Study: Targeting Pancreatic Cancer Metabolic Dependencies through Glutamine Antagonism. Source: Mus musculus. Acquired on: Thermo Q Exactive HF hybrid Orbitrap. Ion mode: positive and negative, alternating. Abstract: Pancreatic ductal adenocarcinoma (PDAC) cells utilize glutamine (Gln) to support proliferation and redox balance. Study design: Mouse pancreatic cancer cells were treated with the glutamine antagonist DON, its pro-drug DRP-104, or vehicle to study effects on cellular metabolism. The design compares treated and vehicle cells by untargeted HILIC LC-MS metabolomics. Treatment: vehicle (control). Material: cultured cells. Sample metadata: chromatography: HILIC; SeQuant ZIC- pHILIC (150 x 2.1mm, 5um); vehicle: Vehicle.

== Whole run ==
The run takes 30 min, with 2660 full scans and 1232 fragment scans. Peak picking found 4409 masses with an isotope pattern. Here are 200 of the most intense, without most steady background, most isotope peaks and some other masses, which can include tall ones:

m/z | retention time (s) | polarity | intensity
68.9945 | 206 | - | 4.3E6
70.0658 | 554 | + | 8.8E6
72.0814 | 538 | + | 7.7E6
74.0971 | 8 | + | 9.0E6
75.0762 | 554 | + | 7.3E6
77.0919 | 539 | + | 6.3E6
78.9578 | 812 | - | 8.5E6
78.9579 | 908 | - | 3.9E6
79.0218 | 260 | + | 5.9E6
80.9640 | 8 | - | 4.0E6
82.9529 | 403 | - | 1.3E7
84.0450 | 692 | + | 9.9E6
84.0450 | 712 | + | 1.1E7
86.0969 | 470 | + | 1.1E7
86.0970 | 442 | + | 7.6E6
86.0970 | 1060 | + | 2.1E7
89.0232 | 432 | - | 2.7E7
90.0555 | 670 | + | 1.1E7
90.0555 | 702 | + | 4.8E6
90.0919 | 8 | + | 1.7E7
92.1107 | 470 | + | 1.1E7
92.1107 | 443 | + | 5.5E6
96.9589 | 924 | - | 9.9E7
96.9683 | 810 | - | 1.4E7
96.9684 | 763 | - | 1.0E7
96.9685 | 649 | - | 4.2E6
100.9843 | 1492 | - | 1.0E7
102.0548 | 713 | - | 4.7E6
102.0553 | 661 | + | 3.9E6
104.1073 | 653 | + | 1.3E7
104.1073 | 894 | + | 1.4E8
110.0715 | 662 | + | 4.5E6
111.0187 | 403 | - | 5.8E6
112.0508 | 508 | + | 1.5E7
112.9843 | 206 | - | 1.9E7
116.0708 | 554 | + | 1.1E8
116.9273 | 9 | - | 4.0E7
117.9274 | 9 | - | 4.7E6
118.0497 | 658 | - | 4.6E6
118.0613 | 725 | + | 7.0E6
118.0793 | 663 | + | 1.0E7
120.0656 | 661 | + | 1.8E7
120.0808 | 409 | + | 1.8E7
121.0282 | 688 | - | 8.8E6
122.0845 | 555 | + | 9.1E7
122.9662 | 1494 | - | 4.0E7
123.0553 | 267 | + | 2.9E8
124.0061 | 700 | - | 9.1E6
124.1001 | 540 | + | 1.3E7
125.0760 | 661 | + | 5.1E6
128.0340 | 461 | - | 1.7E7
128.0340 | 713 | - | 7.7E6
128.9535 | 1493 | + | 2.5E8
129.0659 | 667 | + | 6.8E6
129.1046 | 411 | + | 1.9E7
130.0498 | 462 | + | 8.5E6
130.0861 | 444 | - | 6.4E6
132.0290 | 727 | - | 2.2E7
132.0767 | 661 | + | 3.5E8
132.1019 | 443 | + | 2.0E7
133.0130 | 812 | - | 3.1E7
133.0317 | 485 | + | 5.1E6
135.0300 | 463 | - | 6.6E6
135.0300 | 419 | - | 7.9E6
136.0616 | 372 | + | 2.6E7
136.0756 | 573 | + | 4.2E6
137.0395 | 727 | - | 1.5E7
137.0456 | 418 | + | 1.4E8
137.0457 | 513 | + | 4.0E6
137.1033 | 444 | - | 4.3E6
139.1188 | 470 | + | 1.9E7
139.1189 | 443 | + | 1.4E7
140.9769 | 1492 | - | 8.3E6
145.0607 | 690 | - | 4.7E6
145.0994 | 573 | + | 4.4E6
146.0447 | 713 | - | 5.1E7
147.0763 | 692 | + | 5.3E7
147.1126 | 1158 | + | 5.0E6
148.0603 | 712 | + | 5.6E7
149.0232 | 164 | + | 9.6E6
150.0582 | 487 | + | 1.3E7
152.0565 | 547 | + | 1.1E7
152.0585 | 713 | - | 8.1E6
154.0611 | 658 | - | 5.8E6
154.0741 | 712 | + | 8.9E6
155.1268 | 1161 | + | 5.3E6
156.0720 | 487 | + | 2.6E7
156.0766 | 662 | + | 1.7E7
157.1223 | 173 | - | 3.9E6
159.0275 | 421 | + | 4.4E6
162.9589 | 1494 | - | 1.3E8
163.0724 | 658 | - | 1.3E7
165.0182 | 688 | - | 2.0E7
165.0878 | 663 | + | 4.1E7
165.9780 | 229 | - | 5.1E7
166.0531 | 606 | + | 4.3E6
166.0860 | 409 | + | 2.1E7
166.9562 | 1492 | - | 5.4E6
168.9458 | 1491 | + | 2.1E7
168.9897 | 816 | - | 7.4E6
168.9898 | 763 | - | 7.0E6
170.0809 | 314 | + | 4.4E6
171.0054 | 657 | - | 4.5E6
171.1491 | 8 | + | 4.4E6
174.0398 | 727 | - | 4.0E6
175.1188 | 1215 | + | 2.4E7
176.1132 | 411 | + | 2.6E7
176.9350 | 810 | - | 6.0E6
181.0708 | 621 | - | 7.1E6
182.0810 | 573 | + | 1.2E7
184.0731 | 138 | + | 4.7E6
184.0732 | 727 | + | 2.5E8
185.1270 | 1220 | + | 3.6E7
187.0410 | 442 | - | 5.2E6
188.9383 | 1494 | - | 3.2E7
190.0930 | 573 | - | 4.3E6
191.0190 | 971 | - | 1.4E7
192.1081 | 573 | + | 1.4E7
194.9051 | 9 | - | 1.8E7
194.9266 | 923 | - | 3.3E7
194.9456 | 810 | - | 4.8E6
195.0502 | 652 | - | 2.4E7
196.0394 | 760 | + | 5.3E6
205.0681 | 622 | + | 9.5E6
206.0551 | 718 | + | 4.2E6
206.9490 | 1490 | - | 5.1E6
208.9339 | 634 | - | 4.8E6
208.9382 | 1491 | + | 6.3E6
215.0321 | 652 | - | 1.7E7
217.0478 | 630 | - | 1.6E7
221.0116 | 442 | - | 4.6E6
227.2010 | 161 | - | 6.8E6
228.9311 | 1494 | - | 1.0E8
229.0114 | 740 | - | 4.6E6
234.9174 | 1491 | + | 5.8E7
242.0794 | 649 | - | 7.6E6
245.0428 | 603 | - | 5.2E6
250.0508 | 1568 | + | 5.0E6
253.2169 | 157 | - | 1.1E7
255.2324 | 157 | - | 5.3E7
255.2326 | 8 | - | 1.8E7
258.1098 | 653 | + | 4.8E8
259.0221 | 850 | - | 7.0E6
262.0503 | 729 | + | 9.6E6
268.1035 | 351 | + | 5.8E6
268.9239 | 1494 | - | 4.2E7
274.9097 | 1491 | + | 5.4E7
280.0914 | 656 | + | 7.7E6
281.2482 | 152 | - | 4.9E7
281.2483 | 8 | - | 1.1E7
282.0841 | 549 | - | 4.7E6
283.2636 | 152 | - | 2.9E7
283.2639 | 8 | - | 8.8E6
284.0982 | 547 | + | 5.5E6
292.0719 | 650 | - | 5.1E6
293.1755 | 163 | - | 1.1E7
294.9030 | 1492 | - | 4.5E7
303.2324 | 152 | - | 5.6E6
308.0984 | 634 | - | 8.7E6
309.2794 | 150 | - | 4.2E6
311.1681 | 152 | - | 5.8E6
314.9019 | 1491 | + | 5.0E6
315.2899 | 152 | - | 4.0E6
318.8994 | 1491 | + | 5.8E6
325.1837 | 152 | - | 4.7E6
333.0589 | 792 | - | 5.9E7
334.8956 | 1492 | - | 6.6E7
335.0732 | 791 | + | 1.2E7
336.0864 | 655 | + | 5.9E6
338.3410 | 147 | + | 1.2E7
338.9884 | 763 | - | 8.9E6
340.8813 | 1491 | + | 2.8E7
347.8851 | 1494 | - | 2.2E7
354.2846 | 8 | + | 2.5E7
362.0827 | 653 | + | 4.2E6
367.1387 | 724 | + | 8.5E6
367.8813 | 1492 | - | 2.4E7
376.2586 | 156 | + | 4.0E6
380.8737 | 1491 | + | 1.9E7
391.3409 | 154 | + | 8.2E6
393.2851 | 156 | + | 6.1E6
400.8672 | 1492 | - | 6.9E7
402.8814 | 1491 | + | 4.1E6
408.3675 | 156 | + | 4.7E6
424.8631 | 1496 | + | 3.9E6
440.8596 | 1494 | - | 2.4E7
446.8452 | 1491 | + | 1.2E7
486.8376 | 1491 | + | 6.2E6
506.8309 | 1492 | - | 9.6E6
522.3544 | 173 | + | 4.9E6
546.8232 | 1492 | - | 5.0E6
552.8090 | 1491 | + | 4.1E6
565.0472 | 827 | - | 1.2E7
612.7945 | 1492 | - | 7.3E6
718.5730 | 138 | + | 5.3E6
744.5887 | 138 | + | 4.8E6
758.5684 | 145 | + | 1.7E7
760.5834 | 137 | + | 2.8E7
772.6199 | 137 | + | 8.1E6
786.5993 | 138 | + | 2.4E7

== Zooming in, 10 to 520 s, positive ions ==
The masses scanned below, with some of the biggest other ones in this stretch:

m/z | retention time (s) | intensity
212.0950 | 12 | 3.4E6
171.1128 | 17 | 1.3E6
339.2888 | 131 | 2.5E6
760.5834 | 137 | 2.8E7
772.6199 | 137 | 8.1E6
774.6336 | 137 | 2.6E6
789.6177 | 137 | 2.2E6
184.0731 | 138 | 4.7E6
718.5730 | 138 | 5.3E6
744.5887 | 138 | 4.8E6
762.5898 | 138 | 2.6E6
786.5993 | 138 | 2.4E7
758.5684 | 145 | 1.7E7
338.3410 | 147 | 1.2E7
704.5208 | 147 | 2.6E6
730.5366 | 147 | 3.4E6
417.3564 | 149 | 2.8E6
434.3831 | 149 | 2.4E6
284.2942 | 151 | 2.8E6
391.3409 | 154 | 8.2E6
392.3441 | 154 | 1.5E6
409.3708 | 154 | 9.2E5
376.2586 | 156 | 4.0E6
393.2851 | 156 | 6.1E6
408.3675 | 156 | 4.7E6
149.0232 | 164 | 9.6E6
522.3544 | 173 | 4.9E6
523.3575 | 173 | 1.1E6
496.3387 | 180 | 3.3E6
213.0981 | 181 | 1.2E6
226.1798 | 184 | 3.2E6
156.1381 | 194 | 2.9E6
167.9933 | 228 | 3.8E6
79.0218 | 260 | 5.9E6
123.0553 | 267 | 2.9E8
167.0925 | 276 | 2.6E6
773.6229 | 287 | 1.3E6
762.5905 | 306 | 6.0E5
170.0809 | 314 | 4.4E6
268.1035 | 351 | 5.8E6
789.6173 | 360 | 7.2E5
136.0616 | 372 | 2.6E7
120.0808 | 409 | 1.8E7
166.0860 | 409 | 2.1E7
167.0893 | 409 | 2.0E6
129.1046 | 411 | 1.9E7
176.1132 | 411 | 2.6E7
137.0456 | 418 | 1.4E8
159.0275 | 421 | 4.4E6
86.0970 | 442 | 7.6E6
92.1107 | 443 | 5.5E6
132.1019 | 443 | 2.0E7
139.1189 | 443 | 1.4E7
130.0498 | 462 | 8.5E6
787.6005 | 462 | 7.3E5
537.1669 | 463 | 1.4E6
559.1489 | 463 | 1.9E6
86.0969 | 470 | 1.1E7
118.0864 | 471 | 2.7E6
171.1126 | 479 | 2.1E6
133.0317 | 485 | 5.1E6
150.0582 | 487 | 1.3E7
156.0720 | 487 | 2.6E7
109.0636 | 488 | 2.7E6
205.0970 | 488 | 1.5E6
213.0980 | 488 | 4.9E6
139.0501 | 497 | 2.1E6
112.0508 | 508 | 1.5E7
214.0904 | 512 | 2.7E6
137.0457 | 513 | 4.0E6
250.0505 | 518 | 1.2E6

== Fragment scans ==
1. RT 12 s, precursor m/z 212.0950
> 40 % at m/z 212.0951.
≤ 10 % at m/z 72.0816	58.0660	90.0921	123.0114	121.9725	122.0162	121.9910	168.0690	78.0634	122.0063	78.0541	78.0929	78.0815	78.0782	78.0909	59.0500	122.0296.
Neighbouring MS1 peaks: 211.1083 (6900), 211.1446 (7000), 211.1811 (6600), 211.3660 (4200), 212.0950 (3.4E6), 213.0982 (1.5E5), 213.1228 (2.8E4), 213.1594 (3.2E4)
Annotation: Best ion formula, uncertain: C7H18NO4S+.

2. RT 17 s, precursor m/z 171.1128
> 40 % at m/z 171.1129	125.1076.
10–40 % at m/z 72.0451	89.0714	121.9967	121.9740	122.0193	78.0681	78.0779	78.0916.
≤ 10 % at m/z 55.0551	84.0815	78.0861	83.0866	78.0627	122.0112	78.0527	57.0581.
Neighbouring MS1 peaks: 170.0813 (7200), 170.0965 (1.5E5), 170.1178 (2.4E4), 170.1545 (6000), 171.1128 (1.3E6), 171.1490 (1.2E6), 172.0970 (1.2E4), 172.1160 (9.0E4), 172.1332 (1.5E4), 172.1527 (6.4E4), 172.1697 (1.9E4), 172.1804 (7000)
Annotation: Best ion formula, uncertain: C8H15N2O2+. Class: Carboxylic acids and derivatives.
Peaks:
  m/z 55.0551 C4H7+ loss of C4H8N2O2
  m/z 72.0451 C3H6NO+ loss of C5H9NO
  m/z 83.0866 C6H11+ loss of C2H4N2O2
  m/z 84.0815 C5H10N+ loss of C3H5NO2
  m/z 89.0714 C3H9N2O+ loss of C5H6O
  m/z 125.1076 C7H13N2+ loss of CH2O2
  m/z 171.1129 C8H15N2O2+ (precursor)

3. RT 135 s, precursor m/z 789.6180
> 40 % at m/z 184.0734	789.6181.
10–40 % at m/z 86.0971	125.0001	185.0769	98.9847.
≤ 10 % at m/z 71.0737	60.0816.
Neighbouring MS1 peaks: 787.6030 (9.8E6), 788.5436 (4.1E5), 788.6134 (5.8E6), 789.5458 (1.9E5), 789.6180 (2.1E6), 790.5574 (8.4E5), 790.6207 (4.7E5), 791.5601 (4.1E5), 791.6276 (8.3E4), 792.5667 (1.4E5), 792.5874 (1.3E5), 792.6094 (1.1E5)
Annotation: Lipid PC 36:1 (C44H86NO8P, [M+H]+); chains and positions are not fixed. What was isolated is the M+1 isotope of that ion.

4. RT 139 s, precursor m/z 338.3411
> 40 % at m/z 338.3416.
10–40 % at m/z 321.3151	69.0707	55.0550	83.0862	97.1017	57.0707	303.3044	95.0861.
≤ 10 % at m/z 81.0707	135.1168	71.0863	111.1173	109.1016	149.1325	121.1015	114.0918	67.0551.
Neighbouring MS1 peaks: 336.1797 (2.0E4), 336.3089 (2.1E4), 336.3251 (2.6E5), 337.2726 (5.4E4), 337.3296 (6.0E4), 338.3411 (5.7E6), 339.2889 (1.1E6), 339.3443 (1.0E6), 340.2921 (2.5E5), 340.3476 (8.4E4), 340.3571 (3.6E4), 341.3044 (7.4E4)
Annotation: The ion is C22H44NO+.
Peaks:
  m/z 55.0550 C4H7+
  m/z 57.0707 C4H9+
  m/z 67.0551 C5H7+
  m/z 69.0707 C5H9+
  m/z 71.0863 C5H11+
  m/z 81.0707 C6H9+
  m/z 83.0862 C6H11+
  m/z 95.0861 C7H11+
  m/z 97.1017 C7H13+
  m/z 109.1016 C8H13+
  m/z 111.1173 C8H15+
  m/z 114.0918 C6H12NO+
  m/z 121.1015 C9H13+
  m/z 135.1168 C10H15+
  m/z 149.1325 C11H17+
  m/z 338.3416 C22H44NO+ (precursor)

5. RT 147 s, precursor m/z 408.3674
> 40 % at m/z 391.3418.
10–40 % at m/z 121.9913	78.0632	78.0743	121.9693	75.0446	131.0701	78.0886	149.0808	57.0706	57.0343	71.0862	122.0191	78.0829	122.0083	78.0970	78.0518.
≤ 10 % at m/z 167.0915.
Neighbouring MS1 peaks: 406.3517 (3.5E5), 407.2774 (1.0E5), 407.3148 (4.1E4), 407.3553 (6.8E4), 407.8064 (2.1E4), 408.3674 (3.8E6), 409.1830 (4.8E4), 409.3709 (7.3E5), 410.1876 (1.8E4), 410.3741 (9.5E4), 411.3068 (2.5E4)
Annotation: Best ion formula, uncertain: C22H50NO5+.

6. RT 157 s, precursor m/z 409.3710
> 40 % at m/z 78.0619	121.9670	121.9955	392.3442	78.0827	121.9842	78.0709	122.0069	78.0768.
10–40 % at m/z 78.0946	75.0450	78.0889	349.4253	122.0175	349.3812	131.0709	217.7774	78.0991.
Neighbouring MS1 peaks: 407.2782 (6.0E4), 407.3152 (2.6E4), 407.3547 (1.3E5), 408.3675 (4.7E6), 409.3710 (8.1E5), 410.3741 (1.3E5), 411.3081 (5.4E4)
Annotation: Low-mass fragments fit 131.0709 C6H11O3+, 75.0450 C3H7O2+.

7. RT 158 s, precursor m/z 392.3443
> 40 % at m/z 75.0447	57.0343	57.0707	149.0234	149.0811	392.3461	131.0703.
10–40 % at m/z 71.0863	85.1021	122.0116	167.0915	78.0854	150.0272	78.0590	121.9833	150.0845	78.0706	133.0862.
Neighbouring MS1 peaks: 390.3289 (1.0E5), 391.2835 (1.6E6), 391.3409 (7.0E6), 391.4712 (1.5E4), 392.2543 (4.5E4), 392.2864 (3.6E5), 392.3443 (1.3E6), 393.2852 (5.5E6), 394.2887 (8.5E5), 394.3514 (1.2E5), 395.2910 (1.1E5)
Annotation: Low-mass fragments fit 133.0862 C6H13O3+, 85.1021 C6H13+, 75.0447 C3H7O2+, 71.0863 C5H11+, 57.0707 C4H9+, 57.0343 C3H5O+.

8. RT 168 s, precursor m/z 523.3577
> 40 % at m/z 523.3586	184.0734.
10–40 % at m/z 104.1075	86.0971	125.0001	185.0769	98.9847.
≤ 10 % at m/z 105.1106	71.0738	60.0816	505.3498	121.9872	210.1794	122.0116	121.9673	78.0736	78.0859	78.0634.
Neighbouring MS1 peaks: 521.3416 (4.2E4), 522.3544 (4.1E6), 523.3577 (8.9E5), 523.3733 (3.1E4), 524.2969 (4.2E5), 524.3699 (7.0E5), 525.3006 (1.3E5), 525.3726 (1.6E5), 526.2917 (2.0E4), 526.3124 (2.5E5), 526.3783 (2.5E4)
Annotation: The ion is C26H53NO7P+. What was isolated is the M+1 isotope of that ion.

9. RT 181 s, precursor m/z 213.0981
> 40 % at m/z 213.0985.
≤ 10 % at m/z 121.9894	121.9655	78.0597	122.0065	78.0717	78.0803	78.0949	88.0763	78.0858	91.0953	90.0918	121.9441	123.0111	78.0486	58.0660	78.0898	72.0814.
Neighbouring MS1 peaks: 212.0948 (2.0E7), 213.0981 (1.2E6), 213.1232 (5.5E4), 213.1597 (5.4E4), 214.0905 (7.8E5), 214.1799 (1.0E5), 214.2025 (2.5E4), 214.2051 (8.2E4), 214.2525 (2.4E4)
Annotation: The ion is C7H18NO4S+. What was isolated is the M+1 isotope of that ion.

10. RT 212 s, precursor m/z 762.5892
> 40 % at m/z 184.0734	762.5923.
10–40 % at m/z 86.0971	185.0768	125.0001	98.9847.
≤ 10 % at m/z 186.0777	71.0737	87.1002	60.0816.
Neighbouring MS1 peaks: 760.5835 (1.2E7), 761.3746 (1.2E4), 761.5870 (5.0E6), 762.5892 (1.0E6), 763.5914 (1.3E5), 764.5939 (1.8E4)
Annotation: Best ion formula, uncertain: C42H83NO8P+. What was isolated is the M+2 isotope of that ion.

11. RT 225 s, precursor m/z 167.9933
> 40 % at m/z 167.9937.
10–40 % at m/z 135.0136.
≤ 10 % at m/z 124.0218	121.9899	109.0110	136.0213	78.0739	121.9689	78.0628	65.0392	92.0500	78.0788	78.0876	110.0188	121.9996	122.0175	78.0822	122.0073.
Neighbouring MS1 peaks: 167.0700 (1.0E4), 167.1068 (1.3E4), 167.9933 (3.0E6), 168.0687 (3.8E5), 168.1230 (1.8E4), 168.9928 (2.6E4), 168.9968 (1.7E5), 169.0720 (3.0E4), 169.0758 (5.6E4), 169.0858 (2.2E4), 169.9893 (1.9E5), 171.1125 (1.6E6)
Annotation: Tentatively 2-Mercaptobenzothiazole, Sc1nc2ccccc2s1 (C7H5NS2, [M+H]+).
Structure candidates for C7H5NS2 [M+H]+, most likely first:
  0.58 2-Mercaptobenzothiazole, Sc1nc2ccccc2s1
  0.42 other
Peaks:
  m/z 65.0392 C5H5+ loss of C2HNS2
  m/z 92.0500 C6H6N+ loss of CS2
  m/z 109.0110 C6H5S+ loss of CHNS
  m/z 110.0188 C6H6S+•
  m/z 124.0218 C6H6NS+ loss of CS
  m/z 135.0136 C7H5NS+•
  m/z 136.0213 C7H6NS+ loss of S
  m/z 167.9937 C7H6NS2+ (precursor)

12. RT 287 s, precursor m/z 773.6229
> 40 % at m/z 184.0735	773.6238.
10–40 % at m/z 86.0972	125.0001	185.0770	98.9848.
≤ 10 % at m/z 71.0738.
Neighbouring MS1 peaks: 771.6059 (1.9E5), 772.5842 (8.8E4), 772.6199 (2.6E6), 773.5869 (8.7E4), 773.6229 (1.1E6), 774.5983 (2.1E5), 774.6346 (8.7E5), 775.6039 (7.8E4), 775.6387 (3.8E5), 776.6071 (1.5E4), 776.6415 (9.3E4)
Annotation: Probably PC O-36:2, C44H86NO7P, as [M+H]+. What was isolated is the M+1 isotope of that ion.

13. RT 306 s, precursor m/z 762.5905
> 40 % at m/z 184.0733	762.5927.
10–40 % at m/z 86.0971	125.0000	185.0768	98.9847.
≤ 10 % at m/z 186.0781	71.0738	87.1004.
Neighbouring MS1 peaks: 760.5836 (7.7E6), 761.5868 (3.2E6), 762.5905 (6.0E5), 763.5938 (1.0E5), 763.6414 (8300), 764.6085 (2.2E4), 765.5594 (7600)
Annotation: Best ion formula, uncertain: C42H83NO8P+. What was isolated is the M+2 isotope of that ion.

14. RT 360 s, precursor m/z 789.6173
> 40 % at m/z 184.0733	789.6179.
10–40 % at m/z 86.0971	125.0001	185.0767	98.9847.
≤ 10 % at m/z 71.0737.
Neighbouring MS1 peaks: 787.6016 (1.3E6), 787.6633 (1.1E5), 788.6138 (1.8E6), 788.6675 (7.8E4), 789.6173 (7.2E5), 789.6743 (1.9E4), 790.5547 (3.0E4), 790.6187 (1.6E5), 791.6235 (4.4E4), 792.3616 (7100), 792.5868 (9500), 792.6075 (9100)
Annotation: Probably PC 36:1, C44H86NO8P, as [M+H]+. What was isolated is the M+1 isotope of that ion.

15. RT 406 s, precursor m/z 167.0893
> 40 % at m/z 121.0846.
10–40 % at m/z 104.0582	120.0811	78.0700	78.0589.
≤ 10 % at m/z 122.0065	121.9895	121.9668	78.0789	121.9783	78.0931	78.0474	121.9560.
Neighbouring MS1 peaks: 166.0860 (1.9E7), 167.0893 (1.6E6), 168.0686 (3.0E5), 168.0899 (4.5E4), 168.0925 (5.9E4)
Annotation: The ion is C9H12NO2+. What was isolated is the M+1 isotope of that ion.

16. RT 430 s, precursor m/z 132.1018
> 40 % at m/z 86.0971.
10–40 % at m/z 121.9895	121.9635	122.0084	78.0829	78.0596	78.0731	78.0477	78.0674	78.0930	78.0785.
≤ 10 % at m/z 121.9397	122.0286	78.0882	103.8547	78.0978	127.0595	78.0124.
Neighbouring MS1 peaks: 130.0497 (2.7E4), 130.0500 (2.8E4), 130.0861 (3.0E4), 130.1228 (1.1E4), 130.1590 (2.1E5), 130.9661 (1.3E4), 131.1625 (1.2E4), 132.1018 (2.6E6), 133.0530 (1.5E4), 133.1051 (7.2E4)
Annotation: The ion is C6H14NO2+. Some main peaks are unassigned, so the spectrum may be mixed.

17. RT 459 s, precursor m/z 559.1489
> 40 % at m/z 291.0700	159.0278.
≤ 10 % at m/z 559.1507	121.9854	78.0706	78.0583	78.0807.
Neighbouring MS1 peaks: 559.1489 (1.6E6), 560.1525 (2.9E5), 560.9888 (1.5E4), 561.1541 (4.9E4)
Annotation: The ion is C20H24N8NaO10+. This ion alone may not settle the call.

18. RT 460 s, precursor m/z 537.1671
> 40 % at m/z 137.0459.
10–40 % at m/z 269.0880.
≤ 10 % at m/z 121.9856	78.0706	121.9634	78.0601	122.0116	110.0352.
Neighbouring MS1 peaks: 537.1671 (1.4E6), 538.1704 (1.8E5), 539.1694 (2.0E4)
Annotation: The ion is C20H25N8O10+.
Peaks:
  m/z 110.0352 C4H4N3O+
  m/z 269.0880 C9H17O9+

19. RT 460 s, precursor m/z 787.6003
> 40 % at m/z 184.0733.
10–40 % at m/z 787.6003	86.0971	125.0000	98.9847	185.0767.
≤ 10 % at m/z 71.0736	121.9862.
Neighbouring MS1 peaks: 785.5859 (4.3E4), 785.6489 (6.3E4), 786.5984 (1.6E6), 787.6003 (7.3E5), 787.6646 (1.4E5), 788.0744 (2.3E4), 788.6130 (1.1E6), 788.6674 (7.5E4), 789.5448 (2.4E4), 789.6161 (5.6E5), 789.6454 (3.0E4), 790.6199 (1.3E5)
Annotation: Best ion formula, uncertain: C44H85NO8P+. What was isolated is the M+1 isotope of that ion.

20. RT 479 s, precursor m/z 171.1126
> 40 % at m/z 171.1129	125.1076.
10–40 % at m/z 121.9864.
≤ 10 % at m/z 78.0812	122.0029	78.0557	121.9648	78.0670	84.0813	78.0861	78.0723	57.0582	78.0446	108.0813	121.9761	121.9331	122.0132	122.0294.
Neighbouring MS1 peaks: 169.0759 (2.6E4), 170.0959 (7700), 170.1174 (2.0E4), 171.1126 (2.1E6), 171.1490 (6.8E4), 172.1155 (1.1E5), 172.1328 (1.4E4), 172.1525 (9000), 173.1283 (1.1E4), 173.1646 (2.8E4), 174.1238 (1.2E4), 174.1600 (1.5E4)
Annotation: Likely formula C8H14N2O2 ([M+H]+, ion C8H15N2O2+).
Peaks:
  m/z 78.0557 C2H8NO2+ loss of C6H7N
  m/z 84.0813 C5H10N+ loss of C3H5NO2
  m/z 108.0813 C7H10N+ loss of CH5NO2
  m/z 125.1076 C7H13N2+ loss of CH2O2
  m/z 171.1129 C8H15N2O2+ (precursor)

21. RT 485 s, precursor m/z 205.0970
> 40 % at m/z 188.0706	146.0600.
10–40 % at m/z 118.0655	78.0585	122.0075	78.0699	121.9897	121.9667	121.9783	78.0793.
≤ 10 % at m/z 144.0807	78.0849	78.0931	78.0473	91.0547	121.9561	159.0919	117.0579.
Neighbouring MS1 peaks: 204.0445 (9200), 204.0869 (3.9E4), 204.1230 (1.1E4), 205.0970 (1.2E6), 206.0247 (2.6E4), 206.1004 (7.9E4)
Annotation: The ion is C11H13N2O2+.
Structure candidates for C11H12N2O2 [M+H]+, most likely first:
  0.28 Tryptophan, NC(Cc1c[nH]c2ccccc12)C(=O)O
  0.72 other
Peaks:
  m/z 91.0547 C7H7+ loss of C4H6N2O2
  m/z 118.0655 C8H8N+ loss of C3H5NO2
  m/z 144.0807 C10H10N+ loss of CH3NO2
  m/z 146.0600 C9H8NO+ loss of C2H5NO
  m/z 159.0919 C10H11N2+ loss of CH2O2
  m/z 188.0706 C11H10NO2+ loss of NH3

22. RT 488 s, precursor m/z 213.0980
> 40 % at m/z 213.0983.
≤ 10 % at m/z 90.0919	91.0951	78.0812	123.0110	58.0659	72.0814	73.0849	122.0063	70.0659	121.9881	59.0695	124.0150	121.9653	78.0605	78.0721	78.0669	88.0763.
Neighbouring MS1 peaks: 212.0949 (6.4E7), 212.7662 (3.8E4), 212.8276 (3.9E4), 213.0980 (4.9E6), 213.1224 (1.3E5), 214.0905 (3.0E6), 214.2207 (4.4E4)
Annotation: The ion is C7H18NO4S+. What was isolated is the M+1 isotope of that ion.

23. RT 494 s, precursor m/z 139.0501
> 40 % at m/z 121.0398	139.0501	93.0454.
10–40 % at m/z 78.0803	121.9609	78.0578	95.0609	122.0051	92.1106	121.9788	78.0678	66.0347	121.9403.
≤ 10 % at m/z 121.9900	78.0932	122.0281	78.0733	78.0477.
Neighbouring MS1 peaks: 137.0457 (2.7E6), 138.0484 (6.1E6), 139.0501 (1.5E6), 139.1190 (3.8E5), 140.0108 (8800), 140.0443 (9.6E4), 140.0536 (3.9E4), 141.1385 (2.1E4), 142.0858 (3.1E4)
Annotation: Likely formula C6H6N2O2 ([M+H]+, ion C6H7N2O2+).
Structure candidates for C6H6N2O2 [M+H]+, most likely first:
  0.34 Urocanic acid, O=C(O)C=Cc1cnc[nH]1
  0.04 2-aminonicotinic acid, Nc1ncccc1C(=O)O
  0.62 other
Peaks:
  m/z 66.0347 C4H4N+ loss of C2H3NO2
  m/z 93.0454 C5H5N2+ loss of CH2O2
  m/z 95.0609 C5H7N2+ loss of CO2
  m/z 121.0398 C6H5N2O+ loss of H2O
  m/z 139.0501 C6H7N2O2+ (precursor)

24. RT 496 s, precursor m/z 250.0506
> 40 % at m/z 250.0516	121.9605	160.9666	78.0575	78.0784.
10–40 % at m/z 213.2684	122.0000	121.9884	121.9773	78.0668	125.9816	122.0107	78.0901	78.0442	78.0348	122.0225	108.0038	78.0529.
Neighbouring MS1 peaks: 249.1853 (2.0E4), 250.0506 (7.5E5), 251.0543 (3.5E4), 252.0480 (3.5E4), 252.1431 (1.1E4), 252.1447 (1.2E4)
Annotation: Reads as inorganic or metal-containing ion. This scan alone may not settle the call.

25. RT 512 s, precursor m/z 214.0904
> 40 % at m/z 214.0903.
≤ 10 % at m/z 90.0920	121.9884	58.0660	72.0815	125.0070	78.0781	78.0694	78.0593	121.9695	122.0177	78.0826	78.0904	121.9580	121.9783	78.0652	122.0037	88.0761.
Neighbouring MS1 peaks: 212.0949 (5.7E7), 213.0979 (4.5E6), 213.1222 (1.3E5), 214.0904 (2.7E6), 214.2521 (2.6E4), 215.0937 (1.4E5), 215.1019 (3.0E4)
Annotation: Low-mass fragments fit 90.0920 C4H12NO+, 88.0761 C4H10NO+, 72.0815 C4H10N+, 58.0660 C3H8N+.

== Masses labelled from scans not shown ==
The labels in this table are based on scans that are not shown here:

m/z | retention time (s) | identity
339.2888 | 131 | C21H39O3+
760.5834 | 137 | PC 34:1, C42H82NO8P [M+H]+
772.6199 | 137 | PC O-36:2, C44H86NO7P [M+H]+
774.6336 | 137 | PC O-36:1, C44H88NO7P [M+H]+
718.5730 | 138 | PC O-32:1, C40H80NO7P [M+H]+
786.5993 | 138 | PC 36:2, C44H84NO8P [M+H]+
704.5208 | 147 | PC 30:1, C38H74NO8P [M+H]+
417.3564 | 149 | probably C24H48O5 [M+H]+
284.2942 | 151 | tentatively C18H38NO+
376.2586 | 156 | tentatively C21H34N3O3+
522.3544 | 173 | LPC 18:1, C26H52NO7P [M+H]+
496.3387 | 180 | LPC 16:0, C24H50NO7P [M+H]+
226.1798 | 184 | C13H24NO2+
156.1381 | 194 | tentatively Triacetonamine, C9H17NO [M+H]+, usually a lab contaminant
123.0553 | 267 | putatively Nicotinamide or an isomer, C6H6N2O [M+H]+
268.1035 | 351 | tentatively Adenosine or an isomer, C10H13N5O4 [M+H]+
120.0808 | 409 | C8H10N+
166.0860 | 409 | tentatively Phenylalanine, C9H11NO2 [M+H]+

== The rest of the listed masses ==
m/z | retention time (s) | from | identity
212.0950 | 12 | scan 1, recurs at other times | tentatively C7H18NO4S+ (perhaps background, or a peak's tail)
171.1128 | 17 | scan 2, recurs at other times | tentatively C8H15N2O2+ (perhaps background, or a peak's tail)
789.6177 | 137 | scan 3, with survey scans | probably an isotope peak of 786.5993
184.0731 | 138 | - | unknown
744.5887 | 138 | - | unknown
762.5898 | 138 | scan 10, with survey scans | probably an isotope peak of 760.5834
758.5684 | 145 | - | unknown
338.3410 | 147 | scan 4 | C22H44NO+
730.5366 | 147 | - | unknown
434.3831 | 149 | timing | probably [M+NH4]+ of the molecule that gives 417.3564 (C24H48O5)
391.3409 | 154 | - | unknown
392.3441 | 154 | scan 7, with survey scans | probably an isotope peak of 391.3409
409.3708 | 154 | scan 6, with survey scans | probably an isotope peak of 408.3675
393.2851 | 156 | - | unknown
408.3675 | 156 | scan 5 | tentatively C22H50NO5+
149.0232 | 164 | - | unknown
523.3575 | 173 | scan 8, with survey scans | probably an isotope peak of 522.3544
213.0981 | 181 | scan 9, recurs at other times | perhaps an isotope peak of C7H18NO4S+ (perhaps background, or a peak's tail)
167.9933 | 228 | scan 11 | tentatively 2-Mercaptobenzothiazole, C7H5NS2 [M+H]+, usually a lab contaminant
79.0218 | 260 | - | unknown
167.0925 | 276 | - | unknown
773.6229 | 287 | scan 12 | perhaps an isotope peak of C44H87NO7P+
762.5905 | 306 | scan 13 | perhaps an isotope peak of C42H83NO8P+
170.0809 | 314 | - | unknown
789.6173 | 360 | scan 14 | perhaps an isotope peak of C44H87NO8P+
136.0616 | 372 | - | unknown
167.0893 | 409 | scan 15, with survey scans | probably an isotope peak of 166.0860
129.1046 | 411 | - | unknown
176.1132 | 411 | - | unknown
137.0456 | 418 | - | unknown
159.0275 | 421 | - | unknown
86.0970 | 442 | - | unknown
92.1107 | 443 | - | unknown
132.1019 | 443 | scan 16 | probably C6H14NO2+ (the spectrum may be mixed)
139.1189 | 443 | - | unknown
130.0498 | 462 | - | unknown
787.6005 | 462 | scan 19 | perhaps an isotope peak of C44H85NO8P+
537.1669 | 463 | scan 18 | C20H25N8O10+
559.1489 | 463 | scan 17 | probably C20H24N8NaO10+
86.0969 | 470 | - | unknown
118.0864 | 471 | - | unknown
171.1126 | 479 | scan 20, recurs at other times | probably C8H14N2O2 [M+H]+ (perhaps background, or a peak's tail)
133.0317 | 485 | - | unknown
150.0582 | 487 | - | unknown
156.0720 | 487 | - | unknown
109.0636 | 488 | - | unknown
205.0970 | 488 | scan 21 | C11H13N2O2+
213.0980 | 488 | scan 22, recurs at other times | perhaps an isotope peak of C7H18NO4S+ (perhaps background, or a peak's tail)
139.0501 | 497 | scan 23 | probably C6H6N2O2 [M+H]+
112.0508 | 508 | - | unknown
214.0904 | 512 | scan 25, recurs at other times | unknown (perhaps background, or a peak's tail)
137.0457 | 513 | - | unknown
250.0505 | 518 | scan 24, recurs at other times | probably an inorganic or metal-containing ion (perhaps background, or a peak's tail)

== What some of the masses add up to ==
- At 149 s, 2 masses probably come from one molecule, C24H48O5: 417.3564 [M+H]+ and 434.3831 [M+NH4]+.